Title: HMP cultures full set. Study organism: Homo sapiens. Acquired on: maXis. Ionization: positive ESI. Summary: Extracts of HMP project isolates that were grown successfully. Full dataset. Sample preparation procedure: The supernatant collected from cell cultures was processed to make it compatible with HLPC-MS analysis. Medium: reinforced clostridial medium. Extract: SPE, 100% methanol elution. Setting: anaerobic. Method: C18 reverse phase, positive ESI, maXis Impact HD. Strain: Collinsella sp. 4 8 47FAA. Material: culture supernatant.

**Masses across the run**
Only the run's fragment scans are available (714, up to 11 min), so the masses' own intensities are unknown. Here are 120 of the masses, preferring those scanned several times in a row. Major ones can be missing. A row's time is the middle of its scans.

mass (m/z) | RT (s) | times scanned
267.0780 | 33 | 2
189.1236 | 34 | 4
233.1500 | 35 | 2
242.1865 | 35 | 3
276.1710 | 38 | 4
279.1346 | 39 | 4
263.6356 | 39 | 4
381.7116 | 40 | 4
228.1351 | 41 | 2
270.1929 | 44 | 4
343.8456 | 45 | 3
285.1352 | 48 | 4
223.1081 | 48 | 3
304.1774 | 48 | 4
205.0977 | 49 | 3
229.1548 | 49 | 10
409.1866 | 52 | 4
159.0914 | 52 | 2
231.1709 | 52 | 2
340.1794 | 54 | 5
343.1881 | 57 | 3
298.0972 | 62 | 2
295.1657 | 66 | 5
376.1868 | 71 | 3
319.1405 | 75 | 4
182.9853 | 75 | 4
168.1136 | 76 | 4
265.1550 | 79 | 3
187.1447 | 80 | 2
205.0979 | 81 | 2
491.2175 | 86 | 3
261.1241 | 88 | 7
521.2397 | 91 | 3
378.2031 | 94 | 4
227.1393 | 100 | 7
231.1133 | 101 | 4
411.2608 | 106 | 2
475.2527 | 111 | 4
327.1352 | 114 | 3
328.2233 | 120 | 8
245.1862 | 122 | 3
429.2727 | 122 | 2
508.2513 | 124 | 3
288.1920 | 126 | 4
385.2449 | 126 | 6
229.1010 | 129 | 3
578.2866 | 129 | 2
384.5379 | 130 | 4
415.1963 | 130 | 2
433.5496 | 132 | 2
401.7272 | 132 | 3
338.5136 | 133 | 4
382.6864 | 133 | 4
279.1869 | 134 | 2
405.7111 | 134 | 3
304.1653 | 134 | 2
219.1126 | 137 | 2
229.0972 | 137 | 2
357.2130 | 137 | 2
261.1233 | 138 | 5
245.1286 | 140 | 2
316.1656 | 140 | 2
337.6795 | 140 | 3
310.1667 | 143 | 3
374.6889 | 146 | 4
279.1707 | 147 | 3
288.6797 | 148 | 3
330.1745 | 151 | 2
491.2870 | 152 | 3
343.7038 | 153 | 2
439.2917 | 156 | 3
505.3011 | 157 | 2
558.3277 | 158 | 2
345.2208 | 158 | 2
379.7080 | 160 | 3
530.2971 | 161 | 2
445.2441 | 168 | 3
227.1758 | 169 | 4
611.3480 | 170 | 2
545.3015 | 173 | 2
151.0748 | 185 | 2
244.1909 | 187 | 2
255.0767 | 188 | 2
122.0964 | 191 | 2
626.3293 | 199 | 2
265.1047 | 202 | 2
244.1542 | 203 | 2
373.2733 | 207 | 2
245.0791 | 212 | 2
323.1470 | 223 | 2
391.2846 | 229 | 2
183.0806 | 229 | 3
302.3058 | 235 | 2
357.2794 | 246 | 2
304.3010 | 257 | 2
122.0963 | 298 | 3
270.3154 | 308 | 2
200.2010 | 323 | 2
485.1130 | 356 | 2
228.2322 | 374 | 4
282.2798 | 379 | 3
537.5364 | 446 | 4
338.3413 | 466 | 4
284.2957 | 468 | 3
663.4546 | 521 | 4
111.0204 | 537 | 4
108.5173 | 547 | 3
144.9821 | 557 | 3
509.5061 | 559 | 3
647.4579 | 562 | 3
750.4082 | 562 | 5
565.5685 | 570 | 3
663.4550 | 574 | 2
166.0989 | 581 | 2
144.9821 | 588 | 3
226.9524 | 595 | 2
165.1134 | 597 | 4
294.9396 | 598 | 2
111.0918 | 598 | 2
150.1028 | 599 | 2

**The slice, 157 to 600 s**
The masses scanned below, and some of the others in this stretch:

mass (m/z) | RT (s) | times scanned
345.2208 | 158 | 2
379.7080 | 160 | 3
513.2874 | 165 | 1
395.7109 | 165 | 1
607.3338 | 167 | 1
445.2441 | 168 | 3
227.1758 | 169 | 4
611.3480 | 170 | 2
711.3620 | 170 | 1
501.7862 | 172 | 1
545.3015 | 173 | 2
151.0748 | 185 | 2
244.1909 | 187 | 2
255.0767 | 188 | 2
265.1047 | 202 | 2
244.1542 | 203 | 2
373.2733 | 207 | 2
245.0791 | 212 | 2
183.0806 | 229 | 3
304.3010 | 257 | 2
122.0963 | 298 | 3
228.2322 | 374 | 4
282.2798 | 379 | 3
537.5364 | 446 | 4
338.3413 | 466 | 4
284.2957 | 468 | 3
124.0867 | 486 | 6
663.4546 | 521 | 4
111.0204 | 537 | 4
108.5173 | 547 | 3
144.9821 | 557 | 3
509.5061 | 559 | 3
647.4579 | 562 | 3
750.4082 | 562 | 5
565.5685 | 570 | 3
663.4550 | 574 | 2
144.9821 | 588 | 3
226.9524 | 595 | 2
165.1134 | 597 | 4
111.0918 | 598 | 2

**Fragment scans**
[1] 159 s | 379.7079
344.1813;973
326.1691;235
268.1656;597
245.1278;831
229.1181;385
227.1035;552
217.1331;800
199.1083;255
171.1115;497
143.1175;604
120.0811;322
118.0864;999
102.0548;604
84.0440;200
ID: Fragments with one fitting formula: 120.0811 C8H10N+, 118.0864 C5H12NO2+, 102.0548 C4H8NO2+, 84.0440 C4H6NO+.

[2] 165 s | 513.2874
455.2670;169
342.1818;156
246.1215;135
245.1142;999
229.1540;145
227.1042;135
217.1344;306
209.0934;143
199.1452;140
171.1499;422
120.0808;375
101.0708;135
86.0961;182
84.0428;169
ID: Fragments with one fitting formula: 171.1499 C9H19N2O+, 120.0808 C8H10N+, 101.0708 C4H9N2O+, 86.0961 C5H12N+.

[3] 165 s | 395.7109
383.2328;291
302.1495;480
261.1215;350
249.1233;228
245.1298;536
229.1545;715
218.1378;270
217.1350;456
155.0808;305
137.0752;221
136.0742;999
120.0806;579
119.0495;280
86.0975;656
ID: Fragments with one fitting formula: 120.0806 C8H10N+.

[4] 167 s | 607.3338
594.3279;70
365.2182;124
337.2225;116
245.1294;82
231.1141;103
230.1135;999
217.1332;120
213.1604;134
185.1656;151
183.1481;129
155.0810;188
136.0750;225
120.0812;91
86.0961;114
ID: Fragments with one fitting formula: 120.0812 C8H10N+, 86.0961 C5H12N+.

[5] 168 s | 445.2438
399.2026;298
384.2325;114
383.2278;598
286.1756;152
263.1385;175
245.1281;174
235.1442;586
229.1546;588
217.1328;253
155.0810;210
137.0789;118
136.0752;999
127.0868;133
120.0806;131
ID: Formula candidates: C23H33N4O5+, score 0.09. Losses from the precursor: C2H6O to 399.2026. Fragments with one fitting formula: 127.0868 C6H11N2O+, 120.0806 C8H10N+.

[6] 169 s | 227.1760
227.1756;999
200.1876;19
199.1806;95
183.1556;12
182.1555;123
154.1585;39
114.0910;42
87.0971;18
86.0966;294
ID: [M+H]+ of C12H22N2O2; a weak lead is Cyclo(L-leucyl-leucyl), CC(C)CC1NC(=O)C(CC(C)C)NC1=O or something close to it. Estimated probability 0.51. Class: Carboxylic acids and derivatives.
Peaks: 227.1756 C12H23N2O2+ precursor; 199.1806 C11H23N2O+; 154.1585 C10H20N+; 114.0910 C6H12NO+; 86.0966 C5H12N+

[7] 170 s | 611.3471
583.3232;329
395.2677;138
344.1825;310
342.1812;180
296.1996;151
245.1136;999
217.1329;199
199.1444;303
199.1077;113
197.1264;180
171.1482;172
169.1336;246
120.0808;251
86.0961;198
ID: Fragments with one fitting formula: 120.0808 C8H10N+, 86.0961 C5H12N+.

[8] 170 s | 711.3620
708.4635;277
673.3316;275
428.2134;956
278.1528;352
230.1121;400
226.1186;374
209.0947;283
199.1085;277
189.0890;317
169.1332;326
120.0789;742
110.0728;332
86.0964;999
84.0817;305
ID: Fragments with one fitting formula: 86.0964 C5H12N+, 84.0817 C5H10N+.

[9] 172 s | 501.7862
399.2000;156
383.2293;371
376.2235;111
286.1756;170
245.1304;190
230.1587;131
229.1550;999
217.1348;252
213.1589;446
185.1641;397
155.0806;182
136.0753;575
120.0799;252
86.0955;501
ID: Fragments with one fitting formula: 120.0799 C8H10N+, 86.0955 C5H12N+.

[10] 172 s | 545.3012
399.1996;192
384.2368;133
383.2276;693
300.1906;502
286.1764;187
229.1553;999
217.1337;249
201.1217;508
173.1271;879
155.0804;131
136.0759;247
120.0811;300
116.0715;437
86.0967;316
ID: Fragments with one fitting formula: 136.0759 C8H10NO+, 120.0811 C8H10N+, 86.0967 C5H12N+.

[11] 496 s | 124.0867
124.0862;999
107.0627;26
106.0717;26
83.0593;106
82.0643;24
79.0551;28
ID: Composition C6H10N3+; not identified further. Estimated probability 1.00.
Peaks: 124.0862 C6H10N3+ precursor; 83.0593 C4H7N2+; 82.0643 C5H8N+

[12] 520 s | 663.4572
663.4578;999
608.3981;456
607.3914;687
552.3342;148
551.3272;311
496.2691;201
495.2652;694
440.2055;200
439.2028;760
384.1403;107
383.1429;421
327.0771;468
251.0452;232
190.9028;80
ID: C42H63O4P, [M+H]+: Tris(2,4-di-tert-butylphenyl)phosphate or an isomer (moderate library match). CC(C)(C)c1ccc(OP(=O)(Oc2ccc(C(C)(C)C)cc2C(C)(C)C)Oc2ccc(C(C)(C)C)cc2C(C)(C)C)c(C(C)(C)C)c1. Compound class: Organic acids and derivatives > Organic phosphoric acids and derivatives.
Peaks: 663.4578 C42H64O4P+ precursor; 608.3981 C38H57O4P+•; 607.3914 C38H56O4P+; 552.3342 C34H49O4P+•; 551.3272 C34H48O4P+; 495.2652 C30H40O4P+; 439.2028 C26H32O4P+

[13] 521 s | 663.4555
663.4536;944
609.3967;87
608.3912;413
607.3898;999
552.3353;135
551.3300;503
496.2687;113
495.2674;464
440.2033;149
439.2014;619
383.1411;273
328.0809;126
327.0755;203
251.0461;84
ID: Neutral formula C42H63O4P ([M+H]+); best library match Tris(2,4-di-tert-butylphenyl)phosphate, SMILES CC(C)(C)c1ccc(OP(=O)(Oc2ccc(C(C)(C)C)cc2C(C)(C)C)Oc2ccc(C(C)(C)C)cc2C(C)(C)C)c(C(C)(C)C)c1. Compound class: Organic phosphoric acids and derivatives.
Peaks: 663.4536 C42H64O4P+ precursor; 607.3898 C38H56O4P+; 551.3300 C34H48O4P+; 495.2674 C30H40O4P+; 439.2014 C26H32O4P+; 383.1411 C22H24O4P+; 327.0755 C18H16O4P+

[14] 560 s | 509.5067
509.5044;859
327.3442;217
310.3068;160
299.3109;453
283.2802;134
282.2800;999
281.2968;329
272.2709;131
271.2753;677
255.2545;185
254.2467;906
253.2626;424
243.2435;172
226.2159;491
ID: Ion C32H65N2O2+, likely [M+H]+ of C32H64N2O2; structure open. Estimated probability 0.91. Class: Fatty Acyls.
Ranked candidates for C32H64N2O2 [M+H]+: N-[2-(tetradecanoylamino)ethyl]hexadecanamide, CCCCCCCCCCCCCCCC(=O)NCCNC(=O)CCCCCCCCCCCCC, p=0.50; other, p=0.50
Peaks: 509.5044 C32H65N2O2+ precursor; 282.2800 C18H36NO+; 271.2753 C16H35N2O+; 254.2467 C16H32NO+; 253.2626 C16H33N2+; 243.2435 C14H31N2O+; 226.2159 C14H28NO+

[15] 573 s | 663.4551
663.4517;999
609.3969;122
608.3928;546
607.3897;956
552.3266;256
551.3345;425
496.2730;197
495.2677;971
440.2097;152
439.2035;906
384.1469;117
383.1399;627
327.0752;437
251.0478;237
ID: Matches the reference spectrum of Tris(2,4-di-tert-butylphenyl)phosphate. Formula C42H63O4P, ion [M+H]+, structure CC(C)(C)c1ccc(OP(=O)(Oc2ccc(C(C)(C)C)cc2C(C)(C)C)Oc2ccc(C(C)(C)C)cc2C(C)(C)C)c(C(C)(C)C)c1. Compound class: Organic acids and derivatives / Organic phosphoric acids and derivatives.
Peaks: 608.3928 C38H57O4P+•; 607.3897 C38H56O4P+; 495.2677 C30H40O4P+; 439.2035 C26H32O4P+; 384.1469 C22H25O4P+•; 383.1399 C22H24O4P+; 327.0752 C18H16O4P+

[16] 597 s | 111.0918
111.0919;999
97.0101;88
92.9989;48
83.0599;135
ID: Composition C6H11N2+; not identified further. Estimated probability 1.00.
Peaks: 111.0919 C6H11N2+ precursor; 83.0599 C4H7N2+

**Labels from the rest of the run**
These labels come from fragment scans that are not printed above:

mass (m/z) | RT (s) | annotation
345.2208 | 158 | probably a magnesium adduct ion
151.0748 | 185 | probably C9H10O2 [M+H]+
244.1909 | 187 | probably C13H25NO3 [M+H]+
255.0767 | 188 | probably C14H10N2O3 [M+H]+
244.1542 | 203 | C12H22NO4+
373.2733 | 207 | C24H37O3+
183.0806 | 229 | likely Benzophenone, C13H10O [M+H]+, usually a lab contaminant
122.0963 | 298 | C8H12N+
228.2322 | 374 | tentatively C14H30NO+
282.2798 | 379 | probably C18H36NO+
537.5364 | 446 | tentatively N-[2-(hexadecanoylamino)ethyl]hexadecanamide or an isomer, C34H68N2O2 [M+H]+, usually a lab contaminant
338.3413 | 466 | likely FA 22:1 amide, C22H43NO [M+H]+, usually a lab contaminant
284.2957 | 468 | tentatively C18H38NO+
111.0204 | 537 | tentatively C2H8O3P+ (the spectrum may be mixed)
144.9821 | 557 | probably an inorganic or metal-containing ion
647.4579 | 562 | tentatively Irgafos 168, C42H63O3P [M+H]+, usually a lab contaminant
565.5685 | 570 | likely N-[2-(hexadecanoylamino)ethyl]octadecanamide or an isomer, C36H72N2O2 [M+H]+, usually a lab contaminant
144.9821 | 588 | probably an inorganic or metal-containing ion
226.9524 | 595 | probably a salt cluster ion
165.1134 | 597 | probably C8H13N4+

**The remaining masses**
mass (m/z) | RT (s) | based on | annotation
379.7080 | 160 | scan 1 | unknown
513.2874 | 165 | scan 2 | unknown
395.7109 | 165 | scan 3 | unknown
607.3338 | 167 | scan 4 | unknown
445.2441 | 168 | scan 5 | unknown
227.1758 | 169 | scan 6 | tentatively Cyclo(L-leucyl-leucyl) or an isomer, C12H22N2O2 [M+H]+
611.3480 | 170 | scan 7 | unknown
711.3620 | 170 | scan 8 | unknown
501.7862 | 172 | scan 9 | unknown
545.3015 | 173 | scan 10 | unknown
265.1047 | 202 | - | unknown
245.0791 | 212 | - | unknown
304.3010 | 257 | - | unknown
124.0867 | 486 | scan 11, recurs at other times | C6H10N3+ (perhaps background, or a peak's tail)
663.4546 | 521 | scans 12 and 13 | putatively Tris(2,4-di-tert-butylphenyl)phosphate, C42H63O4P [M+H]+, usually a lab contaminant
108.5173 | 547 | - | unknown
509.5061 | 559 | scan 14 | probably C32H64N2O2 [M+H]+
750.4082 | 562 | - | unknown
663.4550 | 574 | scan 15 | putatively Tris(2,4-di-tert-butylphenyl)phosphate, C42H63O4P [M+H]+, usually a lab contaminant
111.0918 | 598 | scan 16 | C6H11N2+